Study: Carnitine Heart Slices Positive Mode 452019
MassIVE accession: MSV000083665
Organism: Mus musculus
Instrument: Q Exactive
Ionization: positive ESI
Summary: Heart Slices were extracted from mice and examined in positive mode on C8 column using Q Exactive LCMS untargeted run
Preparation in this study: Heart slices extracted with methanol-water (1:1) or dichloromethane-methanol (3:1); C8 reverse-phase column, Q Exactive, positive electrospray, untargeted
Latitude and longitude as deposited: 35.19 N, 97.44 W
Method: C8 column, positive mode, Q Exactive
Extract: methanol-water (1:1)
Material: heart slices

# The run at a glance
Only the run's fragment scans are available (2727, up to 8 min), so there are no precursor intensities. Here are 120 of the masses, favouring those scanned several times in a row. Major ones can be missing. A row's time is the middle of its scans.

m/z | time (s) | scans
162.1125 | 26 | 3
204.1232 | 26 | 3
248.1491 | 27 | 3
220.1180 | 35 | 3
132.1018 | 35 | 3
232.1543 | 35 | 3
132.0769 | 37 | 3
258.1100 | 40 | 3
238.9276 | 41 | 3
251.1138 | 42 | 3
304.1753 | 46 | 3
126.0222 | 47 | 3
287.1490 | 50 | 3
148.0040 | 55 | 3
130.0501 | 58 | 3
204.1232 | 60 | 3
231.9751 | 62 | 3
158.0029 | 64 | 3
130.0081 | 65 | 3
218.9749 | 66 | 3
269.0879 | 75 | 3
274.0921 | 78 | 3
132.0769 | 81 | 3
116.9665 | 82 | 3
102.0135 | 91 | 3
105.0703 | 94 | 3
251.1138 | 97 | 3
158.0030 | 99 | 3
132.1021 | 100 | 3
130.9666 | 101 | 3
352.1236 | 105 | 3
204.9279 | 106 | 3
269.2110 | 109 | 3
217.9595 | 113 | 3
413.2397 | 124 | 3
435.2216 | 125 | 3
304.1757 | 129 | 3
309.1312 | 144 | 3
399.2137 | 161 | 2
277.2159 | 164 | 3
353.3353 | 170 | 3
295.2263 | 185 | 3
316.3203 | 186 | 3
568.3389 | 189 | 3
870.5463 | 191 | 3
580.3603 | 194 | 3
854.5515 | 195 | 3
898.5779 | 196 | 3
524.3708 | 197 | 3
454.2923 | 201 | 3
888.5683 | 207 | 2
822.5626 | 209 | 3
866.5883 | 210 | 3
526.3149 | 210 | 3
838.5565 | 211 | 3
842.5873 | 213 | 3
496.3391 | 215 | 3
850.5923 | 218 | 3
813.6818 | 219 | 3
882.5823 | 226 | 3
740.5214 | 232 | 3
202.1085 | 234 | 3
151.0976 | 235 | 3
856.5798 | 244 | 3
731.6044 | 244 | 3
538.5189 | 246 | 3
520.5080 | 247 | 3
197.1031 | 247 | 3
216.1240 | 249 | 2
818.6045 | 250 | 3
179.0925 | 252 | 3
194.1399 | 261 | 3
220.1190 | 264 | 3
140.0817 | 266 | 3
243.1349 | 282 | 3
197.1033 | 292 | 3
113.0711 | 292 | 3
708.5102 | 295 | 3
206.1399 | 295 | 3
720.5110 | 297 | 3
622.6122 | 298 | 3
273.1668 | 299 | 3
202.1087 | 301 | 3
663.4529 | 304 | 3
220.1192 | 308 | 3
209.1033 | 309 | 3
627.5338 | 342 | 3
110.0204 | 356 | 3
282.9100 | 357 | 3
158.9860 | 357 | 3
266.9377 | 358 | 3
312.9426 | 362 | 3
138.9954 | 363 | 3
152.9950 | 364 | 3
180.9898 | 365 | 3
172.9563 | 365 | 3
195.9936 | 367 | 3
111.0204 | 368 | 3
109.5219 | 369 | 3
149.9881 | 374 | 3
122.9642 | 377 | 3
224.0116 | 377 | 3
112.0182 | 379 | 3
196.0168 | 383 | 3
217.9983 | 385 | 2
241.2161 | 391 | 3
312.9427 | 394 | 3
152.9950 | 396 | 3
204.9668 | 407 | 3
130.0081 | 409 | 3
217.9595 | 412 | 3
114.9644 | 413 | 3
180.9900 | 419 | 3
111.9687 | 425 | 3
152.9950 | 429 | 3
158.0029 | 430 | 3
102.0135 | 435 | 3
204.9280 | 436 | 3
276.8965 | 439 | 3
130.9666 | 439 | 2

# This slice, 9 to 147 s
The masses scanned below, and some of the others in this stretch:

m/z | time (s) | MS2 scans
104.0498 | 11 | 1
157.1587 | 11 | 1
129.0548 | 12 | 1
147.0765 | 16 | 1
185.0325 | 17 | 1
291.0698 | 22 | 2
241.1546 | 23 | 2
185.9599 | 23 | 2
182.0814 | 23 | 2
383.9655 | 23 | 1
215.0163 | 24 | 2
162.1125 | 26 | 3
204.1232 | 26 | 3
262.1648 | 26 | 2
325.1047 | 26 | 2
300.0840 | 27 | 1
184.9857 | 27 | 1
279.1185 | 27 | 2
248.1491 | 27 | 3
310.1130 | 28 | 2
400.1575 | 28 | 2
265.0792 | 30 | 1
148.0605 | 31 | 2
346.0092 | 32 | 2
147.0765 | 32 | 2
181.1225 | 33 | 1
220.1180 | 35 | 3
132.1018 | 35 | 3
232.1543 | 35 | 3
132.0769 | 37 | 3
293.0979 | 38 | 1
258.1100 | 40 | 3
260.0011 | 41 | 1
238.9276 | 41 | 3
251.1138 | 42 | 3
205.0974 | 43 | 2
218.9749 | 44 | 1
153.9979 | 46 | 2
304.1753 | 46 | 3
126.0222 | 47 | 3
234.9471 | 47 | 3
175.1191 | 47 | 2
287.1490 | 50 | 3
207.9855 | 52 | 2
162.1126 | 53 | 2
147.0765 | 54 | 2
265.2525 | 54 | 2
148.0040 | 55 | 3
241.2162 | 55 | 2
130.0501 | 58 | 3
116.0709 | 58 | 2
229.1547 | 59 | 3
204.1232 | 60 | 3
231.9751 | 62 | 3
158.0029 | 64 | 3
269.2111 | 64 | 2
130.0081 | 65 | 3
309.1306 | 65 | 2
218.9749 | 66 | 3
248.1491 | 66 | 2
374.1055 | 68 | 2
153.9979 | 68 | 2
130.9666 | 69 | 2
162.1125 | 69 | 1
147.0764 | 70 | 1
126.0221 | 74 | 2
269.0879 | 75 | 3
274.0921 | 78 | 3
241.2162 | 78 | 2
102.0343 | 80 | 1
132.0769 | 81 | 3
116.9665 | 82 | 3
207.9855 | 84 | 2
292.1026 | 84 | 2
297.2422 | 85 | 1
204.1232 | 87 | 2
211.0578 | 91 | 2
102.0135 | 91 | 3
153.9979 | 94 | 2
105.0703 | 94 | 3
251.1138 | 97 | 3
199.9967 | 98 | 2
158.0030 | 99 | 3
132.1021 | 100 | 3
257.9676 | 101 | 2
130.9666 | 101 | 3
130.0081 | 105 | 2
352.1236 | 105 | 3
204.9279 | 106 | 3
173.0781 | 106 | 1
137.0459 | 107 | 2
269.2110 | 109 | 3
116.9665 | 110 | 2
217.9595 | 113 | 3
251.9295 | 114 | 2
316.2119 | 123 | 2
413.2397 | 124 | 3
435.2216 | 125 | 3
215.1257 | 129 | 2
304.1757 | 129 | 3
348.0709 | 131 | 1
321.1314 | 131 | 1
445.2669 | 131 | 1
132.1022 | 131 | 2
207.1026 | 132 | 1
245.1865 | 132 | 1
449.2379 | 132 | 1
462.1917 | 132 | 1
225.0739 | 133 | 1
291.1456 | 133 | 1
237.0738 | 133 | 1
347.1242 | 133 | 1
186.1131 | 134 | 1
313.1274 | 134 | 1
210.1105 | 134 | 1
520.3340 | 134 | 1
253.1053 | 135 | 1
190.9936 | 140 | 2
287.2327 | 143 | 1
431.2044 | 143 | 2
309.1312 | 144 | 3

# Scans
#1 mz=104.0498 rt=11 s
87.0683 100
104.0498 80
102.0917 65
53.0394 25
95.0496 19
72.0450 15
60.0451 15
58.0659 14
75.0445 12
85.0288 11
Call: Ion formula probably C7H6N+. Another ion of the same compound would help confirm this. Much of the strong signal is not assigned to this ion.

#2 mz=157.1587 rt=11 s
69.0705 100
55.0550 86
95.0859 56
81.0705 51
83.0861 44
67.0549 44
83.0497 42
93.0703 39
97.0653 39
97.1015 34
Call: Fragments with one fitting formula: 97.1015 C7H13+, 83.0861 C6H11+, 69.0705 C5H9+, 55.0550 C4H7+. No formula scored well. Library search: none.

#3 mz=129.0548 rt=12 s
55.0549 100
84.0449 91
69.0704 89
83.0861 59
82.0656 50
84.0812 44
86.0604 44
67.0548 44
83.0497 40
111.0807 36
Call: Losses from the precursor: CH2O2 to 83.0497, C2H2O3 to 55.0549. Fragments with one fitting formula: 84.0449 C4H6NO+, 83.0497 C5H7O+, 69.0704 C5H9+, 67.0548 C5H7+, 55.0549 C4H7+. Often a marker: 84.0449 (glutamate or glutamine fragment); isomers are possible. No formula scored well. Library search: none.

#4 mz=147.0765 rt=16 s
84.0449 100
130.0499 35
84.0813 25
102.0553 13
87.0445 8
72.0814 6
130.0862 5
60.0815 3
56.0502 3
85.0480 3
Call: C5H10N2O3, seen as [M+H]+. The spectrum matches Glutamine, N=C(O)CCC(N)C(=O)O (MSI level 2).
Annotated peaks: 56.0502: C3H6N+; 84.0449: C4H6NO+; 102.0553: C4H8NO2+; 130.0499: C5H8NO3+

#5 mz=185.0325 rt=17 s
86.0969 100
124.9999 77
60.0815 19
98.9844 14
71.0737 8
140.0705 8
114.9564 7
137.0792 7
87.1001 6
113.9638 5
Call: Elutes with scan 4, and together they fit one molecule, C5H10N2O3, as [M+H]+ there and [M+K]+ here. That would make the ion C5H10KN2O3+.
Annotated peaks: 60.0815: C3H10N+; 98.9844: C2H4KO2+; 124.9999: C4H6KO2+

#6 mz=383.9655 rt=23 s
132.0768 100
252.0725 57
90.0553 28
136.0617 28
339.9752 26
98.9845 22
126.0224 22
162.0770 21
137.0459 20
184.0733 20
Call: Fragments with one fitting formula: 90.0553 C3H8NO2+. No formula scored well. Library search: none.

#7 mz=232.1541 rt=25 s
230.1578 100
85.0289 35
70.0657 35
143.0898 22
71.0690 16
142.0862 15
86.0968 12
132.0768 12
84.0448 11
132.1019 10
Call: Composition C11H22NO4+; not identified further. This scan alone may not settle the call.

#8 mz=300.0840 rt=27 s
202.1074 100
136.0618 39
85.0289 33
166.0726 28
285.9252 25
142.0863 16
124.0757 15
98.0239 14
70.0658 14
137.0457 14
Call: [M+H]+ of C9H18NO8P; best candidate, uncertain: Phosphopantothenic acid, CC(C)(COP(=O)(O)O)C(O)C(=O)NCCC(=O)O.
Structure candidates for C9H18NO8P [M+H]+, most likely first: Phosphopantothenic acid, CC(C)(COP(=O)(O)O)C(O)C(=O)NCCC(=O)O, p=0.64; CC(C)(CO)C(O)C(=O)NCCC(=O)OP(=O)(O)O, p=0.05; CC(C)(CO)C(OP(=O)(O)O)C(=O)NCCC(=O)O, p=0.03; not listed, p=0.28
Annotated peaks: 70.0658: C4H8N+; 85.0289: C4H5O2+; 98.0239: C4H4NO2+; 124.0757: C7H10NO+; 136.0618: C4H10NO4+; 137.0457: C4H9O5+; 142.0863: C7H12NO2+; 202.1074: C9H16NO4+

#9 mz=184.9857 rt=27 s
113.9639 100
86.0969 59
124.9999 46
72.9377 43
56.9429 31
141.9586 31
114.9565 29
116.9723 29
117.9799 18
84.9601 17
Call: Likely inorganic or metal-containing ion. This scan alone may not settle the call.

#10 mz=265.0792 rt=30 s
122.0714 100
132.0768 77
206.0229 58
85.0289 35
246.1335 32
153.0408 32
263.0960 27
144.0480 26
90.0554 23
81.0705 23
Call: Likely formula C10H14N2O5 ([M+Na]+, ion C10H14N2NaO5+).
Structure candidates for C10H14N2O5 [M+Na]+, most likely first: Thymidine, Cc1cn(C2CC(O)C(CO)O2)c(=O)[nH]c1=O, p=0.15; not listed, p=0.85
Annotated peaks: 81.0705: C6H9+; 85.0289: C4H5O2+; 90.0554: C3H8NO2+

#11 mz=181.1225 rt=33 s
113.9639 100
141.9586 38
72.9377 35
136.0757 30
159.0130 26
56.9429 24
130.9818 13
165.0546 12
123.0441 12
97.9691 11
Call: No formula scored well. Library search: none.

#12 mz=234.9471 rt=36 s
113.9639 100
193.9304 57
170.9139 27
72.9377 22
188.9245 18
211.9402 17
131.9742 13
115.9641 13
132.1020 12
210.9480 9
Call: Likely inorganic or metal-containing ion.

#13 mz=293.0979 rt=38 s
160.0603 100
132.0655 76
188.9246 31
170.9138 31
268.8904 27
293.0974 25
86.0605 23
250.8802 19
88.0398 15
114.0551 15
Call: [M+H]+ of C10H16N2O8; best candidate, uncertain: EDTA, O=C(O)CN(CCN(CC(=O)O)CC(=O)O)CC(=O)O. Class: Carboxylic acids and derivatives.
Structure candidates for C10H16N2O8 [M+H]+, most likely first: EDTA, O=C(O)CN(CCN(CC(=O)O)CC(=O)O)CC(=O)O, p=0.59; O=COCN(CCN(COC=O)CC(=O)O)CC(=O)O, p=0.05; O=CC(O)N(CCN(CC(=O)O)CC(=O)O)CC(=O)O, p=0.04; CC(=O)ON(CCN(CC(=O)O)CC(=O)O)CC(=O)O, p=0.04; not listed, p=0.28
Annotated peaks: 86.0605: C4H8NO+; 88.0398: C3H6NO2+; 114.0551: C5H8NO2+; 132.0655: C5H10NO3+; 160.0603: C6H10NO4+; 293.0974: C10H17N2O8+ (precursor)

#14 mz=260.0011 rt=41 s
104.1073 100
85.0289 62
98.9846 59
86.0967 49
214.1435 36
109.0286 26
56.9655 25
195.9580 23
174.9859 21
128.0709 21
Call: No formula scored well. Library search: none.

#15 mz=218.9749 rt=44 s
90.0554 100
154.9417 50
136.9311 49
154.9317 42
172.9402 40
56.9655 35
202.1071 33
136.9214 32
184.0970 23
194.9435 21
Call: Likely inorganic or metal-containing ion. This scan alone may not settle the call.

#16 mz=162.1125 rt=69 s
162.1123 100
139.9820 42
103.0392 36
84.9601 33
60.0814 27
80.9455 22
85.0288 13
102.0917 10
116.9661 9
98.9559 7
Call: Composition C7H16NO3+; not identified further. This scan alone may not settle the call.

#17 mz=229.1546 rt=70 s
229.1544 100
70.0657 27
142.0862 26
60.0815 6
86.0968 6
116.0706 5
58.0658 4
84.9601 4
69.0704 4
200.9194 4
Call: Ion formula probably C11H21N2O3+.
Annotated peaks: 58.0658: C3H8N+; 60.0815: C3H10N+; 69.0704: C5H9+; 70.0657: C4H8N+; 86.0968: C5H12N+; 116.0706: C5H10NO2+; 142.0862: C7H12NO2+; 229.1544: C11H21N2O3+ (precursor)

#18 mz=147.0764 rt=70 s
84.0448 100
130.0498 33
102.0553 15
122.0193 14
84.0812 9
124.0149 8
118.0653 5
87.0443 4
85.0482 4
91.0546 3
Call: [M+H]+ of C5H10N2O3, probably Glutamine, NC(=O)CCC(N)C(=O)O. Class: Carboxylic acids and derivatives.
Structure candidates for C5H10N2O3 [M+H]+, most likely first: Glutamine, NC(=O)CCC(N)C(=O)O, p=0.90; not listed, p=0.10
Annotated peaks: 84.0448: C4H6NO+; 87.0443: C4H7O2+; 102.0553: C4H8NO2+; 130.0498: C5H8NO3+

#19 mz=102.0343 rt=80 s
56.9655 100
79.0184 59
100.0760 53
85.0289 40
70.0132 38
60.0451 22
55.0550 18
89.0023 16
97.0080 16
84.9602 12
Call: No formula scored well. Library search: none.

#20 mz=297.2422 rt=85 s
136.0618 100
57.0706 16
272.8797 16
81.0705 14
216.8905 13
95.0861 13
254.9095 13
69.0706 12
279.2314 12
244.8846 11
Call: Composition C18H33O3+; not identified further. Much of the strong signal is not assigned to this ion.

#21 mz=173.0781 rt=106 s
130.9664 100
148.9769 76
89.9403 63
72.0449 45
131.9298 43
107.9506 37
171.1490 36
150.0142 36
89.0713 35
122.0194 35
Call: Ion formula probably C6H14NaO4+. This spectrum alone may not be enough to confirm it. Much of the strong signal is not assigned to this ion.

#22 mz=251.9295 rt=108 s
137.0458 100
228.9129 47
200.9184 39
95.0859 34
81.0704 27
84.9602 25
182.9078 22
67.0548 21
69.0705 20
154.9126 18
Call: No formula scored well. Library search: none.

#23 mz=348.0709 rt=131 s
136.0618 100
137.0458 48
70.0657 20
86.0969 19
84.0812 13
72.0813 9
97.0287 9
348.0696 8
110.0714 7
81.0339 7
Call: Likely formula C10H14N5O7P ([M+H]+, ion C10H15N5O7P+).
Annotated peaks: 70.0657: C4H8N+; 72.0813: C4H10N+; 81.0339: C5H5O+; 84.0812: C5H10N+; 86.0969: C5H12N+; 97.0287: C5H5O2+; 110.0714: C5H8N3+; 348.0696: C10H15N5O7P+ (precursor)

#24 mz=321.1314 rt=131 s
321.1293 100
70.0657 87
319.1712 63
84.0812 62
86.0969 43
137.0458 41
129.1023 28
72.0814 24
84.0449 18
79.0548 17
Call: Fragments with one fitting formula: 86.0969 C5H12N+, 84.0812 C5H10N+, 84.0449 C4H6NO+, 79.0548 C6H7+, 72.0814 C4H10N+, 70.0657 C4H8N+. Often a marker: 84.0812 (lysine or pipecolate immonium), 84.0449 (glutamate or glutamine fragment), 70.0657 (proline immonium); isomers are possible. No formula scored well. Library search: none.

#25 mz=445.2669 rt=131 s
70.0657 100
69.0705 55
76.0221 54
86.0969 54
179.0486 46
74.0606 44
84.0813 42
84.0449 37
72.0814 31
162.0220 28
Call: Fragments with one fitting formula: 86.0969 C5H12N+, 84.0813 C5H10N+, 84.0449 C4H6NO+, 74.0606 C3H8NO+, 72.0814 C4H10N+, 70.0657 C4H8N+, 69.0705 C5H9+. Often a marker: 84.0813 (lysine or pipecolate immonium), 84.0449 (glutamate or glutamine fragment), 70.0657 (proline immonium); isomers are possible. No formula scored well. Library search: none.

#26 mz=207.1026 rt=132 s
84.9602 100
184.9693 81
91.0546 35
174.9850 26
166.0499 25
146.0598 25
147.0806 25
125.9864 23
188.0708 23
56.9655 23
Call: Fragments with one fitting formula: 91.0546 C7H7+. Often a marker: 91.0546 (benzyl or tropylium); isomers are possible. No formula scored well. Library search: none.

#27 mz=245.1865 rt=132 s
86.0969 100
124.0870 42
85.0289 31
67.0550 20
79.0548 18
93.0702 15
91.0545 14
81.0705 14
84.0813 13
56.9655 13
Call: Likely formula C12H24N2O3 ([M+H]+, ion C12H25N2O3+). This scan alone may not settle the call.
Annotated peaks: 67.0550: C5H7+; 79.0548: C6H7+; 81.0705: C6H9+; 84.0813: C5H10N+; 85.0289: C4H5O2+; 86.0969: C5H12N+; 91.0545: C7H7+; 93.0702: C7H9+

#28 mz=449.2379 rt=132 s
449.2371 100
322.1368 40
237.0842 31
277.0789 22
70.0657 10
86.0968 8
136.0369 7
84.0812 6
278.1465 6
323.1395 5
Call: Fragments with one fitting formula: 86.0968 C5H12N+, 84.0812 C5H10N+, 70.0657 C4H8N+. Often a marker: 84.0812 (lysine or pipecolate immonium), 70.0657 (proline immonium); isomers are possible. No formula scored well. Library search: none.

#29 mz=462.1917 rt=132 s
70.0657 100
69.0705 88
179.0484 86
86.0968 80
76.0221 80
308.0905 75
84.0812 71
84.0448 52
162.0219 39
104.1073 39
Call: Fragments with one fitting formula: 104.1073 C5H14NO+, 86.0968 C5H12N+, 84.0812 C5H10N+, 84.0448 C4H6NO+, 70.0657 C4H8N+, 69.0705 C5H9+. Often a marker: 104.1073 (choline), 84.0812 (lysine or pipecolate immonium), 84.0448 (glutamate or glutamine fragment); isomers are possible. Candidate ion formulas, none certain: C19H32N3O8S+, score 0.10. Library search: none.

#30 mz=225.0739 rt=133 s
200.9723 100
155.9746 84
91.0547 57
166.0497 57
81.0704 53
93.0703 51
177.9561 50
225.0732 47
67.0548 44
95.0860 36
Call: Fragments with one fitting formula: 95.0860 C7H11+, 93.0703 C7H9+, 81.0704 C6H9+, 67.0548 C5H7+. No formula scored well. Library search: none.

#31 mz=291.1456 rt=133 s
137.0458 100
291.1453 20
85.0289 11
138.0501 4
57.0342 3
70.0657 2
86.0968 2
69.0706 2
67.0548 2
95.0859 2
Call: Ion formula probably C14H19N4O3+. This spectrum alone may not be enough to confirm it.
Annotated peaks: 85.0289: C4H5O2+; 137.0458: C5H5N4O+; 291.1453: C14H19N4O3+ (precursor)

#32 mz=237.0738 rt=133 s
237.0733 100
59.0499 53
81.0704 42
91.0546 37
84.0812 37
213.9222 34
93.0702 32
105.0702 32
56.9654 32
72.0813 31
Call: Fragments with one fitting formula: 105.0702 C8H9+, 93.0702 C7H9+, 91.0546 C7H7+, 84.0812 C5H10N+, 81.0704 C6H9+, 72.0813 C4H10N+, 59.0499 C3H7O+. Often a marker: 91.0546 (benzyl or tropylium), 84.0812 (lysine or pipecolate immonium); isomers are possible. No formula scored well. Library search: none.

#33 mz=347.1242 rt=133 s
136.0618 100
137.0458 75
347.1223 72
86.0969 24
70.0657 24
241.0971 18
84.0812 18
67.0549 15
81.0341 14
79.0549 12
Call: Fragments with one fitting formula: 86.0969 C5H12N+, 84.0812 C5H10N+, 81.0341 C5H5O+, 79.0549 C6H7+, 70.0657 C4H8N+, 67.0549 C5H7+. Often a marker: 84.0812 (lysine or pipecolate immonium), 70.0657 (proline immonium); isomers are possible. No formula scored well. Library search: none.

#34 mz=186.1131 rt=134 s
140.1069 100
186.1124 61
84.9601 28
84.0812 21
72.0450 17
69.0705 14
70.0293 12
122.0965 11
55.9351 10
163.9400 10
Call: Likely formula C9H15NO3 ([M+H]+, ion C9H16NO3+).
Annotated peaks: 69.0705: C5H9+; 70.0293: C3H4NO+; 72.0450: C3H6NO+; 84.0812: C5H10N+; 122.0965: C8H12N+; 140.1069: C8H14NO+; 186.1124: C9H16NO3+ (precursor)

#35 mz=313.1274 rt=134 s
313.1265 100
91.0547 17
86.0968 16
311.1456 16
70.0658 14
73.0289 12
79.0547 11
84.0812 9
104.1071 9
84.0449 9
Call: Fragments with one fitting formula: 104.1071 C5H14NO+, 91.0547 C7H7+, 86.0968 C5H12N+, 84.0812 C5H10N+, 84.0449 C4H6NO+, 79.0547 C6H7+, 73.0289 C3H5O2+, 70.0658 C4H8N+. Often a marker: 104.1071 (choline), 91.0547 (benzyl or tropylium), 84.0812 (lysine or pipecolate immonium); isomers are possible. No formula scored well. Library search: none.

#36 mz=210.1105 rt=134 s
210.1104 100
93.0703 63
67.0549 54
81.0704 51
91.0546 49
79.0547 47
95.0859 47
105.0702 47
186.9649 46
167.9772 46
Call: Ion formula probably C9H17NNaO3+. Another ion of the same compound would help confirm this.
Annotated peaks: 67.0549: C5H7+; 79.0547: C6H7+; 81.0704: C6H9+; 91.0546: C7H7+; 93.0703: C7H9+; 95.0859: C7H11+; 105.0702: C8H9+; 210.1104: C9H17NNaO3+ (precursor)

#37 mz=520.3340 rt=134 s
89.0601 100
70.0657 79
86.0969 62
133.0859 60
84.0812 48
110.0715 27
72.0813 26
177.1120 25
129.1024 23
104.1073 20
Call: Ion formula probably C22H50NO12+. Class: Organooxygen compounds. This scan alone may not settle the call.
Annotated peaks: 89.0601: C4H9O2+; 133.0859: C6H13O3+; 177.1120: C8H17O4+

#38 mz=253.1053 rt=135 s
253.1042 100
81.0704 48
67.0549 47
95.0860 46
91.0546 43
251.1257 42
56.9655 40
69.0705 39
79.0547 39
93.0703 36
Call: Fragments with one fitting formula: 95.0860 C7H11+, 93.0703 C7H9+, 91.0546 C7H7+, 81.0704 C6H9+, 79.0547 C6H7+, 69.0705 C5H9+, 67.0549 C5H7+. Often a marker: 91.0546 (benzyl or tropylium); isomers are possible. Candidate ion formulas, none certain: C12H14N4NaO+, score 0.10. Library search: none.

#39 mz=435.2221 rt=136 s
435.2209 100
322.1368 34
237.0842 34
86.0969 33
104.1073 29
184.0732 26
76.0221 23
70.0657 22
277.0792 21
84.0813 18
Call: Fragments with one fitting formula: 104.1073 C5H14NO+, 86.0969 C5H12N+, 84.0813 C5H10N+, 70.0657 C4H8N+. Often a marker: 104.1073 (choline), 84.0813 (lysine or pipecolate immonium), 70.0657 (proline immonium); isomers are possible. No formula scored well. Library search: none.

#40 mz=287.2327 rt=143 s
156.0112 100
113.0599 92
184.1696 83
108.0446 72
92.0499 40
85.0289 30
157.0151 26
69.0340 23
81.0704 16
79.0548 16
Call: Ion formula probably C15H31N2O3+. This spectrum alone may not be enough to confirm it.
Structure candidates for C15H30N2O3 [M+H]+, most likely first: carboxymethyl-dimethyl-[3-(octanoylamino)propyl]azanium, CCCCCCCC(=O)NCCC[N+](C)(C)CC(=O)[O-], p=0.15; not listed, p=0.85
Annotated peaks: 69.0340: C4H5O+; 79.0548: C6H7+; 81.0704: C6H9+; 85.0289: C4H5O2+; 92.0499: C6H6N+; 108.0446: C6H6NO+; 113.0599: C6H9O2+; 184.1696: C11H22NO+

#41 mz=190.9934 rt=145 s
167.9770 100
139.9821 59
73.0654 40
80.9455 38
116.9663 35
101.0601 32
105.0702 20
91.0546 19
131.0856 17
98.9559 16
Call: Likely inorganic or metal-containing ion.

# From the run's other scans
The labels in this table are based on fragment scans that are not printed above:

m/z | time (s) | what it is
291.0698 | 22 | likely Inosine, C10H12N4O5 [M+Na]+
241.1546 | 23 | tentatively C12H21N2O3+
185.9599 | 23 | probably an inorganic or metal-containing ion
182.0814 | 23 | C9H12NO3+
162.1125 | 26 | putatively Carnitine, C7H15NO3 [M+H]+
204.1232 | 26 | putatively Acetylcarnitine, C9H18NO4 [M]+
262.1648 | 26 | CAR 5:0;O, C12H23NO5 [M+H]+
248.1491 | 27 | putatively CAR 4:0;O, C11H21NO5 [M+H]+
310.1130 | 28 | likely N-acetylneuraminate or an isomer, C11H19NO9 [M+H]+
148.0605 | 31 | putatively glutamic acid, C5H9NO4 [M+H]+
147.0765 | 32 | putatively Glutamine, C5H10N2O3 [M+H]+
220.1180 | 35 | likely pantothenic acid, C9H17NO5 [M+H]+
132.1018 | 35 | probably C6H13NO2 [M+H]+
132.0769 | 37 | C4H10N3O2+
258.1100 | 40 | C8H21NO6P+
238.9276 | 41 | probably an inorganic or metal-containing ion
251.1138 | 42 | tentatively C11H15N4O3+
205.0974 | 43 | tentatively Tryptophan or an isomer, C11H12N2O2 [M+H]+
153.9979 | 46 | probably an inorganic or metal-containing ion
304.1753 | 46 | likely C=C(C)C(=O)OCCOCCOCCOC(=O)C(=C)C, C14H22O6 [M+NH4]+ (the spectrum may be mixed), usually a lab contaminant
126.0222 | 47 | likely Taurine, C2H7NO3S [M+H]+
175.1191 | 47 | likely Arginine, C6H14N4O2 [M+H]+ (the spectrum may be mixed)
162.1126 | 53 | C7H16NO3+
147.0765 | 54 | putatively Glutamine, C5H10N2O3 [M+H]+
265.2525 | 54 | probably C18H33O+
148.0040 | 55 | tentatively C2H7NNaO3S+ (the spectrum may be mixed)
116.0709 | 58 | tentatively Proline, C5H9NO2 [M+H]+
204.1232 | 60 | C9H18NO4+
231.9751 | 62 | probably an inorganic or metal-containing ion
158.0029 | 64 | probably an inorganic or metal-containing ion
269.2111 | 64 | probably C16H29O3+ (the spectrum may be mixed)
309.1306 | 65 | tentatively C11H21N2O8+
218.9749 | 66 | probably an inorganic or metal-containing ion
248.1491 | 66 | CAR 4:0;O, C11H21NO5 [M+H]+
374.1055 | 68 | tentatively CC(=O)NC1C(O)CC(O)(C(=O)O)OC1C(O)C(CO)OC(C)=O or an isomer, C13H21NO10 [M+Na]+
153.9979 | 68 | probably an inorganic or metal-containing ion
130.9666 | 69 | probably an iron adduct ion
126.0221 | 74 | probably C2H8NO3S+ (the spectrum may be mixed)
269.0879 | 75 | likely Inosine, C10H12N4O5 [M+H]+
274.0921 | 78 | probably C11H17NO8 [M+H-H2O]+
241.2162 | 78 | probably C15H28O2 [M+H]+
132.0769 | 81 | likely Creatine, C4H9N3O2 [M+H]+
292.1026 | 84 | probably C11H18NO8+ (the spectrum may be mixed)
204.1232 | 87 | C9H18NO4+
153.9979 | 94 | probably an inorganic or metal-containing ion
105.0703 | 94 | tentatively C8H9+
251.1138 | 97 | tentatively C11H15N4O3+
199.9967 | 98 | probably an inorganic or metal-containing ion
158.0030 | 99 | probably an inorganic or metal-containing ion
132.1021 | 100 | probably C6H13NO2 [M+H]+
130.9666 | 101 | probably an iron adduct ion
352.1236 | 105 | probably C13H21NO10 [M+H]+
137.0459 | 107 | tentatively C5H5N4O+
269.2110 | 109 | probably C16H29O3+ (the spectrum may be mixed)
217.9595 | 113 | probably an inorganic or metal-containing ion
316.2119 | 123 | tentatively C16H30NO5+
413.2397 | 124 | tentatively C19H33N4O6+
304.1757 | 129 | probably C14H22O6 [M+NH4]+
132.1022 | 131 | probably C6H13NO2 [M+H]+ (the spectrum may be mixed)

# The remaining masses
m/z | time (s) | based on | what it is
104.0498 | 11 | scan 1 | tentatively C7H6N+ (the spectrum may be mixed)
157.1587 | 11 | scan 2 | unknown
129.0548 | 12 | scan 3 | unknown
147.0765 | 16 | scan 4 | putatively Glutamine, C5H10N2O3 [M+H]+
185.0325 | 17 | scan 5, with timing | probably [M+K]+ of the molecule that gives 147.0765 (putatively Glutamine)
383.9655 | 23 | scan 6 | unknown
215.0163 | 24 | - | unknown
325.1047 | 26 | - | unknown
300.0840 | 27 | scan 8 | tentatively Phosphopantothenic acid, C9H18NO8P [M+H]+
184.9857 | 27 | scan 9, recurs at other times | probably an inorganic or metal-containing ion (perhaps background, or a peak's tail)
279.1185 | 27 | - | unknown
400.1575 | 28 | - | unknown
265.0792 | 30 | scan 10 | probably C10H14N2O5 [M+Na]+
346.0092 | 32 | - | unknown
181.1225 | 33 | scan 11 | unknown
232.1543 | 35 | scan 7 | probably C11H22NO4+
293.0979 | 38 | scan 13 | tentatively EDTA, C10H16N2O8 [M+H]+, usually a lab contaminant
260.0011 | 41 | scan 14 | unknown
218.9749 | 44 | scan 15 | probably an inorganic or metal-containing ion
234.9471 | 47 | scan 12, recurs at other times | probably an inorganic or metal-containing ion (perhaps background, or a peak's tail)
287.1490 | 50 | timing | probably [M+H]+ of the molecule that gives 304.1753 (likely C=C(C)C(=O)OCCOCCOCCOC(=O)C(=C)C), usually a lab contaminant
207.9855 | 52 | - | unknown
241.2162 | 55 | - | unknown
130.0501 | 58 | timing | probably [M+H-NH3]+ of the molecule that gives 147.0765 (putatively Glutamine)
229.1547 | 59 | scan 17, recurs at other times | tentatively C11H21N2O3+ (perhaps background, or a peak's tail)
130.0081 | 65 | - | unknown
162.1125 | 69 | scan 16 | probably C7H16NO3+
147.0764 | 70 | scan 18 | likely Glutamine, C5H10N2O3 [M+H]+
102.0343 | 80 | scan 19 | unknown
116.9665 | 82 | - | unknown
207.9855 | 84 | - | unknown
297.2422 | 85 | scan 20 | probably C18H33O3+ (the spectrum may be mixed)
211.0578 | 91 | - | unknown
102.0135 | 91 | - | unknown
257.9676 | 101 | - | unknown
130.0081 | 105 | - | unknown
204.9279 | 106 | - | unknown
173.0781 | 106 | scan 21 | tentatively C6H14NaO4+ (the spectrum may be mixed)
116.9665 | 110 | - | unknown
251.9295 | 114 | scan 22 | unknown
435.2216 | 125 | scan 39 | unknown
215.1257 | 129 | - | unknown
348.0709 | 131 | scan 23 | probably C10H14N5O7P [M+H]+
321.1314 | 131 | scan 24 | unknown
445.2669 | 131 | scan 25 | unknown
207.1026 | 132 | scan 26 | unknown
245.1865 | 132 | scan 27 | probably C12H24N2O3 [M+H]+
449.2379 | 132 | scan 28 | unknown
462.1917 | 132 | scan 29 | unknown
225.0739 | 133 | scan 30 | unknown
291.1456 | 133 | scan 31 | tentatively C14H19N4O3+
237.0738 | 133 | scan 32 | unknown
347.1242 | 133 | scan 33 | unknown
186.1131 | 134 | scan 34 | probably C9H15NO3 [M+H]+
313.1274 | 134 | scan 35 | unknown
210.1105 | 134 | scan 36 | tentatively C9H17NNaO3+
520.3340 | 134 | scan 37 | tentatively C22H50NO12+
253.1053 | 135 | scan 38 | unknown
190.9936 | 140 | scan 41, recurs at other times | probably an inorganic or metal-containing ion (perhaps background, or a peak's tail)
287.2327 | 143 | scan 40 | tentatively C15H31N2O3+
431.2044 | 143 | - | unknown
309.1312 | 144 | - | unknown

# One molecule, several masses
- At 16 s, 2 masses probably come from one molecule, putatively Glutamine (C5H10N2O3): 147.0765 [M+H]+ and 185.0325 [M+K]+.
- At 46 s, 2 masses probably come from one molecule, likely C=C(C)C(=O)OCCOCCOCCOC(=O)C(=C)C (C14H22O6), usually a lab contaminant: 304.1753 [M+NH4]+ and 287.1490 [M+H]+.
- At 54 s, 2 masses probably come from one molecule, putatively Glutamine (C5H10N2O3): 147.0765 [M+H]+ and 130.0501 [M+H-NH3]+.